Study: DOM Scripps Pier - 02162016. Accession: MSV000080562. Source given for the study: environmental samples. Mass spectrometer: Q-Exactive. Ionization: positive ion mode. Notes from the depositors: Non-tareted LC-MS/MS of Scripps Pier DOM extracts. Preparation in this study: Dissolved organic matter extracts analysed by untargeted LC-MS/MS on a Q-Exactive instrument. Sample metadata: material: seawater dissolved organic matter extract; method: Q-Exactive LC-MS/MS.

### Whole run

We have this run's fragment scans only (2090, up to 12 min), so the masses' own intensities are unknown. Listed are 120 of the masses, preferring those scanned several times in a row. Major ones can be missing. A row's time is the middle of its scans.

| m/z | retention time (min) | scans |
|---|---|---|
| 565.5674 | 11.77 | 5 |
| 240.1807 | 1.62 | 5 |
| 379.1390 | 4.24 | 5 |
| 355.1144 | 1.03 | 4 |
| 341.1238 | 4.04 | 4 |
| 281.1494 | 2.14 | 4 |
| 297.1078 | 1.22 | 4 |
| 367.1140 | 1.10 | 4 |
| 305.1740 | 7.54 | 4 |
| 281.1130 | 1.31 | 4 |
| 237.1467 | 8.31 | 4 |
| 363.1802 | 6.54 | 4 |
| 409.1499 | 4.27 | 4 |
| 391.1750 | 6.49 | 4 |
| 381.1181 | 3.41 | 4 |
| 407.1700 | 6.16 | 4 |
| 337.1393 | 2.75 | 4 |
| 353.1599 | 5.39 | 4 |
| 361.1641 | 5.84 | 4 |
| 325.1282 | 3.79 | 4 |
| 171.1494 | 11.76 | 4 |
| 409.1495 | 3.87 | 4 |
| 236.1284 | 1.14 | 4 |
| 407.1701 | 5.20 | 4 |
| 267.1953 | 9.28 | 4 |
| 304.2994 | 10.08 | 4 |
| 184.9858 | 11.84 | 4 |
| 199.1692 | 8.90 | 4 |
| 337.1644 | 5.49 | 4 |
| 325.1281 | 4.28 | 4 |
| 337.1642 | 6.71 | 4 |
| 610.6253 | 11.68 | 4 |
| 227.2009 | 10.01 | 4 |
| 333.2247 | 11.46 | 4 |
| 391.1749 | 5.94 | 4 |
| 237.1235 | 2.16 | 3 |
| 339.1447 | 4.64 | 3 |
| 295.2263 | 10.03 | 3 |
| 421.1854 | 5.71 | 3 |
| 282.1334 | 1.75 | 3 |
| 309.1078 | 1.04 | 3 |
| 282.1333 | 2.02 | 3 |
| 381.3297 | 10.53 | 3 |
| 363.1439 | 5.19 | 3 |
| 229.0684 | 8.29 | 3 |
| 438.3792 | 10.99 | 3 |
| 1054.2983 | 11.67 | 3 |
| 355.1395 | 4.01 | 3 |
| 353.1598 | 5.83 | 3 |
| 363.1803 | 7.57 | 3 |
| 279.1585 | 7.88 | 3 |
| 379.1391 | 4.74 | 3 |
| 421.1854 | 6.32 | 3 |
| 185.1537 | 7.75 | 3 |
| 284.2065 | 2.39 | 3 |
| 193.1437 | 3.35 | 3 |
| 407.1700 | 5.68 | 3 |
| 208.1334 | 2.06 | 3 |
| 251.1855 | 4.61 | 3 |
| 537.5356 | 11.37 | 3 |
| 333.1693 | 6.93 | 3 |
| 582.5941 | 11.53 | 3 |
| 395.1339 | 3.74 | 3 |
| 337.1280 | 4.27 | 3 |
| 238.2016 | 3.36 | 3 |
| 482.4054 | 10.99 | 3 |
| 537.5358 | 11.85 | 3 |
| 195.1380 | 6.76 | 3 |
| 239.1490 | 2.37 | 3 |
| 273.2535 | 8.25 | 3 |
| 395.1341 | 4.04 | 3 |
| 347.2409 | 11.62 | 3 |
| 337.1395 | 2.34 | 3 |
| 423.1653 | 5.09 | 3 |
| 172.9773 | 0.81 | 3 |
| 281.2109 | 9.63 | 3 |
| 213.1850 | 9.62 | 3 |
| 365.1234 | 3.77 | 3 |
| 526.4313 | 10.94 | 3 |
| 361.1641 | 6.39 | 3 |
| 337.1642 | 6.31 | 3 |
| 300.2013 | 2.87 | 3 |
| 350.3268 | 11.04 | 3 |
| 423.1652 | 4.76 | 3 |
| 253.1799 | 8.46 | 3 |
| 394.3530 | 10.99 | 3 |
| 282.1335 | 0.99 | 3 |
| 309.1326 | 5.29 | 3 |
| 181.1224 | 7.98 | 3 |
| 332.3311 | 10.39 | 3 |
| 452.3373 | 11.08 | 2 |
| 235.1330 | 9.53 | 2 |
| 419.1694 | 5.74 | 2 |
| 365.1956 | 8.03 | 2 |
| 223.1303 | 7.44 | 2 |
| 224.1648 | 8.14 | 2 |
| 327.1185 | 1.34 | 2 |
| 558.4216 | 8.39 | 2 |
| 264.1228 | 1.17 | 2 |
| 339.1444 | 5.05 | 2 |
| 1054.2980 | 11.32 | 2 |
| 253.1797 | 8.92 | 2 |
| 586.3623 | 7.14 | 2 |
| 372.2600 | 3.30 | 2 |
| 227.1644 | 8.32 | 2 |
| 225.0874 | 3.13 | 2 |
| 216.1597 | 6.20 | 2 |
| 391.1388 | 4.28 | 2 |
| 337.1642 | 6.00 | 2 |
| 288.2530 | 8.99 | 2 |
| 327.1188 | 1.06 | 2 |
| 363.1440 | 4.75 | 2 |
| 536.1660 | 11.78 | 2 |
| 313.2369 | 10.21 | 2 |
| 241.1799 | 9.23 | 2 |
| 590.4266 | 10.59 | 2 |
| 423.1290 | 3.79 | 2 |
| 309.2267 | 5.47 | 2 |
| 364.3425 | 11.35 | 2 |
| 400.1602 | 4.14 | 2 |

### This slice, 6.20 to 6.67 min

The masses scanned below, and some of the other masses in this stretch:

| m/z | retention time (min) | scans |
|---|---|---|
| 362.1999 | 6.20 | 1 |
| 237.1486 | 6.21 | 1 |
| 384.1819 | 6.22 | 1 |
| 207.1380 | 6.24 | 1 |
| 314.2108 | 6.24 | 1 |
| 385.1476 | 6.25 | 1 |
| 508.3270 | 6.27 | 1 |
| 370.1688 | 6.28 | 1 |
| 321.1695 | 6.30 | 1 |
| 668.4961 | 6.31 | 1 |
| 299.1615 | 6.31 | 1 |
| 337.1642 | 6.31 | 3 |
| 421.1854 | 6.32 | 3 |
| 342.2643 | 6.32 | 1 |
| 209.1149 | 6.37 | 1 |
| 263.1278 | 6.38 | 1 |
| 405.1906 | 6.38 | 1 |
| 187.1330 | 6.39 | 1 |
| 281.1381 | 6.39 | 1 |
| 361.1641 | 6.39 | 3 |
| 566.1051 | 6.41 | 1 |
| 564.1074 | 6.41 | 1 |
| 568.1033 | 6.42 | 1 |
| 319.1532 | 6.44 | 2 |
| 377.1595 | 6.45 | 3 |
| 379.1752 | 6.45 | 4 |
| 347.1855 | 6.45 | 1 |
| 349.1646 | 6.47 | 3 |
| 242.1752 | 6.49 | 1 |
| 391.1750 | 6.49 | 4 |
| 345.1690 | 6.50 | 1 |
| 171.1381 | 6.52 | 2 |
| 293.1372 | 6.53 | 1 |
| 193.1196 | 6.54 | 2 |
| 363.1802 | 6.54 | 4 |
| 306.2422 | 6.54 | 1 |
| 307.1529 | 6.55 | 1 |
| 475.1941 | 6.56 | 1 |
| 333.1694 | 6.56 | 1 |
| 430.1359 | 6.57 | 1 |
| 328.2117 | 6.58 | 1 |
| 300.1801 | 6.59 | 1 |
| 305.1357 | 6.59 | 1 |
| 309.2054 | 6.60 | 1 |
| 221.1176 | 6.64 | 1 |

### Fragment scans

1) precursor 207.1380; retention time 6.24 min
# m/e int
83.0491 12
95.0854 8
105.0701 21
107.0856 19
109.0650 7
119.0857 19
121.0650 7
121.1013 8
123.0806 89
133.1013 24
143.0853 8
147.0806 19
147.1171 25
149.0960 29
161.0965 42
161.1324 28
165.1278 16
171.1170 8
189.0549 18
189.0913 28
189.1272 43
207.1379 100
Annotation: Composition C13H19O2+; not identified further. Confidence 1.00.
Assigned peaks:
  83.0491 = C5H7O+
  95.0854 = C7H11+
  105.0701 = C8H9+
  107.0856 = C8H11+
  109.0650 = C7H9O+
  119.0857 = C9H11+
  121.0650 = C8H9O+
  121.1013 = C9H13+
  123.0806 = C8H11O+
  133.1013 = C10H13+
  143.0853 = C11H11+
  147.0806 = C10H11O+
  147.1171 = C11H15+
  149.0960 = C10H13O+
  161.0965 = C11H13O+
  161.1324 = C12H17+
  165.1278 = C11H17O+
  171.1170 = C13H15+
  189.1272 = C13H17O+
  207.1379 = C13H19O2+ precursor
Candidates for C13H18O2 [M+H]+, with the chance of each:
  4-Oxo-b-ionone, CC(=O)C=CC1=C(C)C(=O)CCC1(C)C: 0.07
  3,5,5-trimethyl-4-[(E)-3-oxobut-1-enyl]cyclohex-2-en-1-one, CC(=O)C=CC1C(C)=CC(=O)CC1(C)C: 0.05
  CC1=CCC2(O1)C(C)=CC(=O)CC2(C)C: 0.05
  none of these: 0.83

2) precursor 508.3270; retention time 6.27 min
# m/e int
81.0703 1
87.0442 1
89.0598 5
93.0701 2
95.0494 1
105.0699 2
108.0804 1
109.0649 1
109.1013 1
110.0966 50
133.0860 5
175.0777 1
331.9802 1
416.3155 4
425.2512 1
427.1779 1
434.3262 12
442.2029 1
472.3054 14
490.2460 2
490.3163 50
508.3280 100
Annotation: Composition C28H46NO7+; not identified further. Confidence 1.00.
Assigned peaks:
  93.0701 = C7H9+
  110.0966 = C7H12N+
  416.3155 = C26H42NO3+
  434.3262 = C26H44NO4+
  472.3054 = C28H42NO5+
  490.3163 = C28H44NO6+
  508.3280 = C28H46NO7+ precursor

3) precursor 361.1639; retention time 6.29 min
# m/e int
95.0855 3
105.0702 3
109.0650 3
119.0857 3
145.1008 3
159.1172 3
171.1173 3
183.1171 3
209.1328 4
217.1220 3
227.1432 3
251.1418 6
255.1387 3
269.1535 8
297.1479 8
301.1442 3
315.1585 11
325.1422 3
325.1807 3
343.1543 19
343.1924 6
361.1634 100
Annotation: Composition C20H25O6+; not identified further. Confidence 1.00.
Assigned peaks:
  95.0855 = C7H11+
  105.0702 = C8H9+
  109.0650 = C7H9O+
  119.0857 = C9H11+
  145.1008 = C11H13+
  159.1172 = C12H15+
  171.1173 = C13H15+
  183.1171 = C14H15+
  209.1328 = C16H17+
  217.1220 = C14H17O2+
  227.1432 = C16H19O+
  255.1387 = C17H19O2+
  269.1535 = C18H21O2+
  297.1479 = C19H21O3+
  301.1442 = C18H21O4+
  315.1585 = C19H23O4+
  343.1543 = C20H23O5+
  361.1634 = C20H25O6+ precursor

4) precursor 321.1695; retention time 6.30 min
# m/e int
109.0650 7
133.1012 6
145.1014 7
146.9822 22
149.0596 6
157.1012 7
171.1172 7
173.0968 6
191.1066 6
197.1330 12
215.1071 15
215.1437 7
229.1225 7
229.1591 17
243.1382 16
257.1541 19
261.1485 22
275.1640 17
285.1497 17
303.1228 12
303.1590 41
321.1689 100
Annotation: Composition C18H25O5+; not identified further. Confidence 0.99.
Assigned peaks:
  109.0650 = C7H9O+
  133.1012 = C10H13+
  145.1014 = C11H13+
  149.0596 = C9H9O2+
  157.1012 = C12H13+
  171.1172 = C13H15+
  173.0968 = C12H13O+
  191.1066 = C12H15O2+
  197.1330 = C15H17+
  215.1071 = C14H15O2+
  215.1437 = C15H19O+
  229.1225 = C15H17O2+
  229.1591 = C16H21O+
  243.1382 = C16H19O2+
  257.1541 = C17H21O2+
  261.1485 = C16H21O3+
  275.1640 = C17H23O3+
  285.1497 = C18H21O3+
  303.1590 = C18H23O4+
  321.1689 = C18H25O5+ precursor

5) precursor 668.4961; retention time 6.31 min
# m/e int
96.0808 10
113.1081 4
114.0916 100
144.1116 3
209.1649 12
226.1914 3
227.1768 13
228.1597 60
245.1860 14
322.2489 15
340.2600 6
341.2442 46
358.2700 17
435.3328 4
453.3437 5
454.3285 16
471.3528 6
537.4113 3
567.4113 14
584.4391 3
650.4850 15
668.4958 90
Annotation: Ion C35H66N5O7+, likely [M+H]+ of C35H65N5O7; structure open. Confidence 0.73.
Assigned peaks:
  96.0808 = C6H10N+
  113.1081 = C6H13N2+
  114.0916 = C6H12NO+
  209.1649 = C12H21N2O+
  227.1768 = C12H23N2O2+
  228.1597 = C12H22NO3+
  245.1860 = C12H25N2O3+
  322.2489 = C18H32N3O2+
  340.2600 = C18H34N3O3+
  341.2442 = C18H33N2O4+
  358.2700 = C18H36N3O4+
  453.3437 = C24H45N4O4+
  454.3285 = C24H44N3O5+
  471.3528 = C24H47N4O5+
  567.4113 = C30H55N4O6+
  650.4850 = C35H64N5O6+
  668.4958 = C35H66N5O7+ precursor
Candidates for C35H65N5O7 [M+H]+, with the chance of each:
  CCCCC(=O)NCCCCCC(=O)NCCCCCC(=O)NCCCCCC(=O)NCCCCCC(=O)NCCCCCC(=O)O (in silico): 0.07
  CC(C)CC(=O)NCCCCCC(=O)NCCCCCC(=O)NCCCCCC(=O)NCCCCCC(=O)NCCCCCC(=O)O (in silico): 0.03
  none of these: 0.90

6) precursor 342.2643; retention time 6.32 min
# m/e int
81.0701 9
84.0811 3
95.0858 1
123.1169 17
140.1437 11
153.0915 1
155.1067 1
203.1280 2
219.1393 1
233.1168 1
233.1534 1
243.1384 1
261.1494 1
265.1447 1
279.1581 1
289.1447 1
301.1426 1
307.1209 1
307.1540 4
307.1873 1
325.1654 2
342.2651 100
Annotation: Composition C19H36NO4+; not identified further. Confidence 1.00.
Assigned peaks:
  81.0701 = C6H9+
  84.0811 = C5H10N+
  95.0858 = C7H11+
  123.1169 = C9H15+
  140.1437 = C9H18N+
  155.1067 = C9H15O2+
  203.1280 = C10H19O4+
  342.2651 = C19H36NO4+ precursor

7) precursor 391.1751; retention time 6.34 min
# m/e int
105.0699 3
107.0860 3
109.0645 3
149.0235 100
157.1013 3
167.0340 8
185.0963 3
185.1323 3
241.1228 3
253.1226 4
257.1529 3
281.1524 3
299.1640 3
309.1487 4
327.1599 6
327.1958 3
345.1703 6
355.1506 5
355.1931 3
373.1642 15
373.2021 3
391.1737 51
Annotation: Ion C21H27O7+, likely [M+H]+ of C21H26O7; structure open. Confidence 0.80.
Assigned peaks:
  149.0235 = C8H5O3+
  167.0340 = C8H7O4+
  309.1487 = C20H21O3+
  327.1599 = C20H23O4+
  345.1703 = C20H25O5+
  373.1642 = C21H25O6+
  391.1737 = C21H27O7+ precursor

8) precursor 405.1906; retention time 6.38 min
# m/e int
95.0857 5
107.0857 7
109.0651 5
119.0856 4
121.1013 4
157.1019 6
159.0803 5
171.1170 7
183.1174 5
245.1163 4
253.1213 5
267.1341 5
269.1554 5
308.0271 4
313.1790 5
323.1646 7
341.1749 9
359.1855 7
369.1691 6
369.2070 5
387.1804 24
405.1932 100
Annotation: Ion C22H29O7+, likely [M+H]+ of C22H28O7; structure open. Confidence 0.91.
Assigned peaks:
  95.0857 = C7H11+
  107.0857 = C8H11+
  109.0651 = C7H9O+
  119.0856 = C9H11+
  121.1013 = C9H13+
  157.1019 = C12H13+
  159.0803 = C11H11O+
  171.1170 = C13H15+
  183.1174 = C14H15+
  269.1554 = C18H21O2+
  313.1790 = C20H25O3+
  323.1646 = C21H23O3+
  341.1749 = C21H25O4+
  359.1855 = C21H27O5+
  369.1691 = C22H25O5+
  387.1804 = C22H27O6+
  405.1932 = C22H29O7+ precursor
Candidates for C22H28O7 [M+H]+, with the chance of each:
  Scytalidic-acid, CCCCCC1CC2=C(CC(O)(CCCC)CC3=C1C(=O)OC3=O)C(=O)OC2=O: 0.42
  5-hydroxy-deoxyscytalidin, CCCCCC1CC2=C(C(=O)OC2=O)C(O)C(CCCC)CC2=C1C(=O)OC2=O: 0.07
  CCCCC1CCC2=C(CC(C(O)CCCC)C3=C1C(=O)OC3=O)C(=O)OC2=O: 0.06
  CC1C(=O)OC2CC34C5OC(=O)C3(OC3OC(=O)C(C)C34C(C(C)(C)C)C5C)C21: 0.03
  none of these: 0.42

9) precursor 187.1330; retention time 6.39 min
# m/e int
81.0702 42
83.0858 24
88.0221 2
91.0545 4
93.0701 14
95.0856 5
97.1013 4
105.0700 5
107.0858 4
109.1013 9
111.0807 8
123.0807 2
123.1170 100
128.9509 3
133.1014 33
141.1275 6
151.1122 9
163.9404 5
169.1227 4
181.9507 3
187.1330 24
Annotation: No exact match. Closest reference: 3-hydroxy-8-undecenoic acid, CCC=CCCCCC(O)CC(=O)O ([M+H]+ 201.1485), shifted by -14.0157 (-CH2). Likely C10H18O3, observed as [M+H]+. The formula is firmer than the structure.
Assigned peaks:
  81.0702 = C6H9+
  83.0858 = C6H11+
  91.0545 = C7H7+
  93.0701 = C7H9+
  95.0856 = C7H11+
  97.1013 = C7H13+
  105.0700 = C8H9+
  107.0858 = C8H11+
  109.1013 = C8H13+
  123.0807 = C8H11O+
  123.1170 = C9H15+
  133.1014 = C10H13+
  141.1275 = C9H17O+
  151.1122 = C10H15O+
  169.1227 = C10H17O2+
  187.1330 = C10H19O3+ precursor

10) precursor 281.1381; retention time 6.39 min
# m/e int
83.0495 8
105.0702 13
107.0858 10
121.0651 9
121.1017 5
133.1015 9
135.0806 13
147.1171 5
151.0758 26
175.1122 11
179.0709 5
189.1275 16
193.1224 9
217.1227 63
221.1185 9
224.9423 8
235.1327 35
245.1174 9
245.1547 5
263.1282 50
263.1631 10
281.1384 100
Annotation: Level 3: related to the [M+H]+ ion of a known compound, CC(C(=O)O)=C1CCC2(C)CCC(=O)C(C)C2C1=O, with +O (+15.9949 Da). That gives C15H20O5 ([M+H]+). The formula is firmer than the structure.
Assigned peaks:
  83.0495 = C5H7O+
  105.0702 = C8H9+
  107.0858 = C8H11+
  121.0651 = C8H9O+
  121.1017 = C9H13+
  133.1015 = C10H13+
  135.0806 = C9H11O+
  147.1171 = C11H15+
  151.0758 = C9H11O2+
  175.1122 = C12H15O+
  189.1275 = C13H17O+
  193.1224 = C12H17O2+
  217.1227 = C14H17O2+
  221.1185 = C13H17O3+
  235.1327 = C14H19O3+
  245.1174 = C15H17O3+
  263.1282 = C15H19O4+
  281.1384 = C15H21O5+ precursor

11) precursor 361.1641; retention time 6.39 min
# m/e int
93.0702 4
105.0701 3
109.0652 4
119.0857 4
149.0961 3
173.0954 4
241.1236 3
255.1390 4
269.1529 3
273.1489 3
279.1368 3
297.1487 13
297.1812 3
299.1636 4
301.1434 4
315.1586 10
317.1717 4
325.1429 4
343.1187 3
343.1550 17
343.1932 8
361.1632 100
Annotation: Composition C20H25O6+; not identified further. Confidence 1.00.
Assigned peaks:
  93.0702 = C7H9+
  105.0701 = C8H9+
  109.0652 = C7H9O+
  119.0857 = C9H11+
  149.0961 = C10H13O+
  241.1236 = C16H17O2+
  255.1390 = C17H19O2+
  269.1529 = C18H21O2+
  273.1489 = C17H21O3+
  297.1487 = C19H21O3+
  299.1636 = C19H23O3+
  301.1434 = C18H21O4+
  315.1586 = C19H23O4+
  325.1429 = C20H21O4+
  343.1550 = C20H23O5+
  361.1632 = C20H25O6+ precursor

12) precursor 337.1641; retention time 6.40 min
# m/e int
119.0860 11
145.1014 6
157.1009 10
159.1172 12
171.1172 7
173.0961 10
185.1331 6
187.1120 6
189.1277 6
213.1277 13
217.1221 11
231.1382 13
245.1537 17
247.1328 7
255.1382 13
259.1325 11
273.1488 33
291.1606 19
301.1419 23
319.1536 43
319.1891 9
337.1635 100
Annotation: Ion C18H25O6+, likely [M+H]+ of C18H24O6; structure open. Confidence 0.95.
Assigned peaks:
  119.0860 = C9H11+
  145.1014 = C11H13+
  157.1009 = C12H13+
  159.1172 = C12H15+
  171.1172 = C13H15+
  173.0961 = C12H13O+
  185.1331 = C14H17+
  187.1120 = C13H15O+
  189.1277 = C13H17O+
  213.1277 = C15H17O+
  217.1221 = C14H17O2+
  231.1382 = C15H19O2+
  245.1537 = C16H21O2+
  247.1328 = C15H19O3+
  255.1382 = C17H19O2+
  259.1325 = C16H19O3+
  273.1488 = C17H21O3+
  291.1606 = C17H23O4+
  319.1536 = C18H23O5+
  337.1635 = C18H25O6+ precursor

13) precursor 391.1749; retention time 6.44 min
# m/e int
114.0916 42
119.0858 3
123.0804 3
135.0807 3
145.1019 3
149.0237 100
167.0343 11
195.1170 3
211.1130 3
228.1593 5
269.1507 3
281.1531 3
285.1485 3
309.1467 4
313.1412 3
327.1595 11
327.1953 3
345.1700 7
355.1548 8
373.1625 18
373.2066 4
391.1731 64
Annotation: Precursor loses CH2O2 + H2O to 327.1595. Low-mass fragments fit 114.0916 C6H12NO+. No confident formula. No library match.

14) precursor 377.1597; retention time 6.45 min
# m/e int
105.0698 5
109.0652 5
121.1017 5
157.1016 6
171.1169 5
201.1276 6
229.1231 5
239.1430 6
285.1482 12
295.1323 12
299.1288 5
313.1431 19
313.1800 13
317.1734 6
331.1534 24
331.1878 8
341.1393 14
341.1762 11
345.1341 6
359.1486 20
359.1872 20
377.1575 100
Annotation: Precursor loses H2O to 359.1486, 2 H2O to 341.1393, CH2O2 to 331.1534, CH2O2 + H2O to 313.1431. Low-mass fragments fit 171.1169 C13H15+, 157.1016 C12H13+, 121.1017 C9H13+, 109.0652 C7H9O+, 105.0698 C8H9+. No confident formula. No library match.

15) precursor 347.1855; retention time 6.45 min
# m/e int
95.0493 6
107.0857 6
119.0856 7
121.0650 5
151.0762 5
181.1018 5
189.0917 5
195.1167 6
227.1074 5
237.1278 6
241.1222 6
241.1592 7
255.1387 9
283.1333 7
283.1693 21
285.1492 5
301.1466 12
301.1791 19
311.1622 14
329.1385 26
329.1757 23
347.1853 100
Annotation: Composition C20H27O5+; not identified further. Confidence 0.99.
Assigned peaks:
  95.0493 = C6H7O+
  107.0857 = C8H11+
  119.0856 = C9H11+
  121.0650 = C8H9O+
  151.0762 = C9H11O2+
  181.1018 = C14H13+
  189.0917 = C12H13O2+
  195.1167 = C15H15+
  227.1074 = C15H15O2+
  237.1278 = C17H17O+
  241.1222 = C16H17O2+
  241.1592 = C17H21O+
  255.1387 = C17H19O2+
  283.1333 = C18H19O3+
  283.1693 = C19H23O2+
  285.1492 = C18H21O3+
  301.1791 = C19H25O3+
  329.1757 = C20H25O4+
  347.1853 = C20H27O5+ precursor

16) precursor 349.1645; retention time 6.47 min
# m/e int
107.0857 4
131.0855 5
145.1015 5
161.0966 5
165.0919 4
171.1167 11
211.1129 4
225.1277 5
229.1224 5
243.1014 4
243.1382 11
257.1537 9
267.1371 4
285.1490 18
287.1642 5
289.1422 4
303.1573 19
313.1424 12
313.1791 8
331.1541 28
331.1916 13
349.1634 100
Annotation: Ion C19H25O6+, likely [M+H]+ of C19H24O6; structure open. Confidence 0.85.
Assigned peaks:
  107.0857 = C8H11+
  131.0855 = C10H11+
  145.1015 = C11H13+
  161.0966 = C11H13O+
  165.0919 = C10H13O2+
  171.1167 = C13H15+
  211.1129 = C15H15O+
  225.1277 = C16H17O+
  229.1224 = C15H17O2+
  243.1014 = C15H15O3+
  243.1382 = C16H19O2+
  257.1537 = C17H21O2+
  285.1490 = C18H21O3+
  287.1642 = C18H23O3+
  331.1541 = C19H23O5+
  349.1634 = C19H25O6+ precursor

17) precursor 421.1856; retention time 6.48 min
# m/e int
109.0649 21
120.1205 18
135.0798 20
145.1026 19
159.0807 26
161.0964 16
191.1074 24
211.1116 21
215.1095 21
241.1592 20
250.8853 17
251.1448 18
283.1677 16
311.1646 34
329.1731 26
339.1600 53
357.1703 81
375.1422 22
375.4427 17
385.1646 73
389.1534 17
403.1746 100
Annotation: Ion C22H29O8+, likely [M+H]+ of C22H28O8; structure open. Confidence 0.78.
Assigned peaks:
  109.0649 = C7H9O+
  135.0798 = C9H11O+
  159.0807 = C11H11O+
  161.0964 = C11H13O+
  191.1074 = C12H15O2+
  211.1116 = C15H15O+
  241.1592 = C17H21O+
  311.1646 = C20H23O3+
  339.1600 = C21H23O4+
  357.1703 = C21H25O5+
  385.1646 = C22H25O6+
  403.1746 = C22H27O7+

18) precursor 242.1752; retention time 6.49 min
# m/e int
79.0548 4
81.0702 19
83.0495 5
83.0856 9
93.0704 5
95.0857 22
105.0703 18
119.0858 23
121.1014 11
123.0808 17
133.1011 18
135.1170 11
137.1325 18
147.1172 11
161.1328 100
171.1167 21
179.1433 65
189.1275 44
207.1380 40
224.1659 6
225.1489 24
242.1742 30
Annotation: Composition C13H24NO3+; not identified further. Confidence 0.99.
Assigned peaks:
  79.0548 = C6H7+
  81.0702 = C6H9+
  83.0495 = C5H7O+
  83.0856 = C6H11+
  93.0704 = C7H9+
  95.0857 = C7H11+
  105.0703 = C8H9+
  119.0858 = C9H11+
  121.1014 = C9H13+
  123.0808 = C8H11O+
  133.1011 = C10H13+
  135.1170 = C10H15+
  137.1325 = C10H17+
  147.1172 = C11H15+
  161.1328 = C12H17+
  171.1167 = C13H15+
  179.1433 = C12H19O+
  189.1275 = C13H17O+
  207.1380 = C13H19O2+
  224.1659 = C13H22NO2+
  225.1489 = C13H21O3+
  242.1742 = C13H24NO3+ precursor

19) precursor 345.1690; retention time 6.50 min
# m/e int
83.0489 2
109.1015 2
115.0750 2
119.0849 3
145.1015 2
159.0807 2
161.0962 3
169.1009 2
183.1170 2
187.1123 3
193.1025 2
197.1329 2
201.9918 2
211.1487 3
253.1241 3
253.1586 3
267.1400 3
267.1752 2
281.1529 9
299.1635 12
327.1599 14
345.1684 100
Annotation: Composition C20H25O5+; not identified further. Confidence 0.97.
Assigned peaks:
  83.0489 = C5H7O+
  109.1015 = C8H13+
  115.0750 = C6H11O2+
  119.0849 = C9H11+
  145.1015 = C11H13+
  159.0807 = C11H11O+
  161.0962 = C11H13O+
  169.1009 = C13H13+
  183.1170 = C14H15+
  187.1123 = C13H15O+
  193.1025 = C15H13+
  197.1329 = C15H17+
  211.1487 = C16H19+
  253.1586 = C18H21O+
  267.1752 = C19H23O+
  281.1529 = C19H21O2+
  299.1635 = C19H23O3+
  327.1599 = C20H23O4+
  345.1684 = C20H25O5+ precursor

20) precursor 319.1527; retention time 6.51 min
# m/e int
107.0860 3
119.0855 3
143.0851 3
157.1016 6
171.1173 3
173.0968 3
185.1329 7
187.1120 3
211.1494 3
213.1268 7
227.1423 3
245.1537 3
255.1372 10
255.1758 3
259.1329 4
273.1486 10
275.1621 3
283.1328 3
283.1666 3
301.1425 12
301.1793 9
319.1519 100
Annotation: Precursor loses H2O to 301.1425, CH2O2 to 273.1486, C2H4O2 to 259.1329, CH2O2 + H2O to 255.1372. Low-mass fragments fit 171.1173 C13H15+, 157.1016 C12H13+, 143.0851 C11H11+, 119.0855 C9H11+, 107.0860 C8H11+. No confident formula. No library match.

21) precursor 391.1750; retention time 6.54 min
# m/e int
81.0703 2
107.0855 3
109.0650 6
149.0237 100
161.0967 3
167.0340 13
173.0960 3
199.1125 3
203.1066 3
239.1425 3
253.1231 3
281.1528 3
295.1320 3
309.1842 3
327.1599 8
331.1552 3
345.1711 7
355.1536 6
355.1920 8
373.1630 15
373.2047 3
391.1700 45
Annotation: Ion C21H27O7+, likely [M+H]+ of C21H26O7; structure open. Confidence 0.80.
Assigned peaks:
  109.0650 = C7H9O+
  149.0237 = C8H5O3+
  167.0340 = C8H7O4+
  327.1599 = C20H23O4+
  345.1711 = C20H25O5+
  355.1536 = C21H23O5+

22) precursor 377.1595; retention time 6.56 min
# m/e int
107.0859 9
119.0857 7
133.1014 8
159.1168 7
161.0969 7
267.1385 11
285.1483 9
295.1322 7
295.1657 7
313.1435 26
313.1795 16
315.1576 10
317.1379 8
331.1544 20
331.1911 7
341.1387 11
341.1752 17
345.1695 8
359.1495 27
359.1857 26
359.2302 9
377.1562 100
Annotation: Precursor loses H2O to 359.1495, 2 H2O to 341.1387, CH2O2 to 331.1544, CH2O2 + H2O to 313.1435. Low-mass fragments fit 159.1168 C12H15+, 133.1014 C10H13+, 119.0857 C9H11+, 107.0859 C8H11+. No confident formula. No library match.

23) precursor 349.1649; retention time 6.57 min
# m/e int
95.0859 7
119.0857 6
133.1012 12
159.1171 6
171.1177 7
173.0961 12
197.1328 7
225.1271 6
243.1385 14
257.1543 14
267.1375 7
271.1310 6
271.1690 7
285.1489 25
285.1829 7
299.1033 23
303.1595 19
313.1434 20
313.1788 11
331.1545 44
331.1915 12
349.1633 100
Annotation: Composition C19H25O6+; not identified further. Confidence 0.99.
Assigned peaks:
  95.0859 = C7H11+
  119.0857 = C9H11+
  133.1012 = C10H13+
  159.1171 = C12H15+
  171.1177 = C13H15+
  173.0961 = C12H13O+
  197.1328 = C15H17+
  225.1271 = C16H17O+
  243.1385 = C16H19O2+
  257.1543 = C17H21O2+
  267.1375 = C18H19O2+
  271.1690 = C18H23O2+
  285.1489 = C18H21O3+
  303.1595 = C18H23O4+
  313.1434 = C19H21O4+
  331.1545 = C19H23O5+
  349.1633 = C19H25O6+ precursor

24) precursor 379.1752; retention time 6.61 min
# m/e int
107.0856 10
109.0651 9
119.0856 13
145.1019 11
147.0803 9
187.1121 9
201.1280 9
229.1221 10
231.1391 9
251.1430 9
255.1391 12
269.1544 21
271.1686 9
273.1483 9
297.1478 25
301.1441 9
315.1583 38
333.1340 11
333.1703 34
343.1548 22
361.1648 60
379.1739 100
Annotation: Ion C20H27O7+, likely [M+H]+ of C20H26O7; structure open. Confidence 0.90.
Assigned peaks:
  107.0856 = C8H11+
  109.0651 = C7H9O+
  119.0856 = C9H11+
  145.1019 = C11H13+
  147.0803 = C10H11O+
  187.1121 = C13H15O+
  201.1280 = C14H17O+
  229.1221 = C15H17O2+
  231.1391 = C15H19O2+
  251.1430 = C18H19O+
  255.1391 = C17H19O2+
  269.1544 = C18H21O2+
  271.1686 = C18H23O2+
  273.1483 = C17H21O3+
  297.1478 = C19H21O3+
  301.1441 = C18H21O4+
  315.1583 = C19H23O4+
  333.1340 = C18H21O6+
  333.1703 = C19H25O5+
  343.1548 = C20H23O5+
  361.1648 = C20H25O6+
  379.1739 = C20H27O7+ precursor

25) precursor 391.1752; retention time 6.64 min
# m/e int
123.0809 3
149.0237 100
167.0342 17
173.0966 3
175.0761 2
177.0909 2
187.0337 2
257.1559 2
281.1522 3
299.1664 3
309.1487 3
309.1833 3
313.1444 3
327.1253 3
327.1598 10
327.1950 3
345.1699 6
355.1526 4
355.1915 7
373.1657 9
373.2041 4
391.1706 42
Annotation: Ion C21H27O7+, likely [M+H]+ of C21H26O7; structure open. Confidence 0.80.
Assigned peaks:
  149.0237 = C8H5O3+
  167.0342 = C8H7O4+
  327.1598 = C20H23O4+
  345.1699 = C20H25O5+
  373.1657 = C21H25O6+

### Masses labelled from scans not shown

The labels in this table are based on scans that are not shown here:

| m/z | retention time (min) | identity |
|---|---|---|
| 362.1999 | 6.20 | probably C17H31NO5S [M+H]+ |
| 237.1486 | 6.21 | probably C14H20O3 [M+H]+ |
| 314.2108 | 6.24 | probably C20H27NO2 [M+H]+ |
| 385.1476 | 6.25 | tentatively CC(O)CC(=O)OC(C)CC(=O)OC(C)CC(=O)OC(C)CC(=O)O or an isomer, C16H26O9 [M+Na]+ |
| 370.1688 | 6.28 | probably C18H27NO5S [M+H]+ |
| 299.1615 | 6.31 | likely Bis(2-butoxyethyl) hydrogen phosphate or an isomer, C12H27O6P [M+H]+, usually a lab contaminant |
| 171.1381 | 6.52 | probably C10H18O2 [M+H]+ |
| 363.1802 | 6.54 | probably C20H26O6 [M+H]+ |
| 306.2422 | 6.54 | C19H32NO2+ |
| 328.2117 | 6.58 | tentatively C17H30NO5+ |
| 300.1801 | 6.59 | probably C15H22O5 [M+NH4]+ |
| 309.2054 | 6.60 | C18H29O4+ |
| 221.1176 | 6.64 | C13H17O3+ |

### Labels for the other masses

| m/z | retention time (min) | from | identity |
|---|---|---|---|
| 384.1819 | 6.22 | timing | probably [M+Na]+ of the molecule that gives 362.1999 (C17H31NO5S) |
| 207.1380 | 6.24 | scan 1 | C13H19O2+ |
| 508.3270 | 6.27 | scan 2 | C28H46NO7+ |
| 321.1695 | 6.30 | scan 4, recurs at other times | C18H25O5+ (perhaps background, or a peak's tail) |
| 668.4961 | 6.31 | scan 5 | probably C35H65N5O7 [M+H]+ |
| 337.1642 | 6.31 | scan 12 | probably C18H24O6 [M+H]+ |
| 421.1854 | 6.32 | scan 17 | probably C22H28O8 [M+H]+ |
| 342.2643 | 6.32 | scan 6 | C19H36NO4+ |
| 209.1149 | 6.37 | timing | probably [M+Na]+ of the molecule that gives 187.1330 (C10H18O3) |
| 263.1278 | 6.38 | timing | probably [M+H-H2O]+ of the molecule that gives 281.1381 (C15H20O5) |
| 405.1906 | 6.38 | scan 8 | probably C22H28O7 [M+H]+ |
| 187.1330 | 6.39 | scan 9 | probably C10H18O3 [M+H]+ |
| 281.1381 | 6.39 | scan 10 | probably C15H20O5 [M+H]+ |
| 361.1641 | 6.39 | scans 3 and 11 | C20H25O6+ |
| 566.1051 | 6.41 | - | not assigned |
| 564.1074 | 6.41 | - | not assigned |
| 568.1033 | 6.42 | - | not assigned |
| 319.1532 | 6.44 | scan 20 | not assigned |
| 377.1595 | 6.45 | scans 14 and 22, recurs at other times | not assigned (perhaps background, or a peak's tail) |
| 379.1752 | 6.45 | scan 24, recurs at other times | probably C20H26O7 [M+H]+ (perhaps background, or a peak's tail) |
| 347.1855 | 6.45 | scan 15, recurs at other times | C20H27O5+ (perhaps background, or a peak's tail) |
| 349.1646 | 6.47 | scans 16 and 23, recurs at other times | probably C19H24O6 [M+H]+ (perhaps background, or a peak's tail) |
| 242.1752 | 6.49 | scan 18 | C13H24NO3+ |
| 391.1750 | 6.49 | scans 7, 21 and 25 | probably C21H26O7 [M+H]+ |
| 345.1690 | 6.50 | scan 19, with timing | probably [M+H-H2O]+ of the molecule that gives 363.1802 (C20H26O6) |
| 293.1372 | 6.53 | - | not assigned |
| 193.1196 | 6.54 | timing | probably [M+Na]+ of the molecule that gives 171.1381 (C10H18O2) |
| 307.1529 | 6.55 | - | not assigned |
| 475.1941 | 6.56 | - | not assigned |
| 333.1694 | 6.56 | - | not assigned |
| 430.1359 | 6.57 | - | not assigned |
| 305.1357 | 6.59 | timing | probably [M+Na]+ of the molecule that gives 300.1801 (C15H22O5) |

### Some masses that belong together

- At 6.20 min, 2 masses probably come from one molecule, C17H31NO5S: 362.1999 [M+H]+ and 384.1819 [M+Na]+.
- At 6.39 min, 2 masses probably come from one molecule, C10H18O3: 187.1330 [M+H]+ and 209.1149 [M+Na]+.
- At 6.39 min, 2 masses probably come from one molecule, C15H20O5: 281.1381 [M+H]+ and 263.1278 [M+H-H2O]+.
- At 6.52 min, 2 masses probably come from one molecule, C10H18O2: 171.1381 [M+H]+ and 193.1196 [M+Na]+.
- At 6.54 min, 2 masses probably come from one molecule, C20H26O6: 363.1802 [M+H]+ and 345.1690 [M+H-H2O]+.
- At 6.59 min, 2 masses probably come from one molecule, C15H22O5: 300.1801 [M+NH4]+ and 305.1357 [M+Na]+.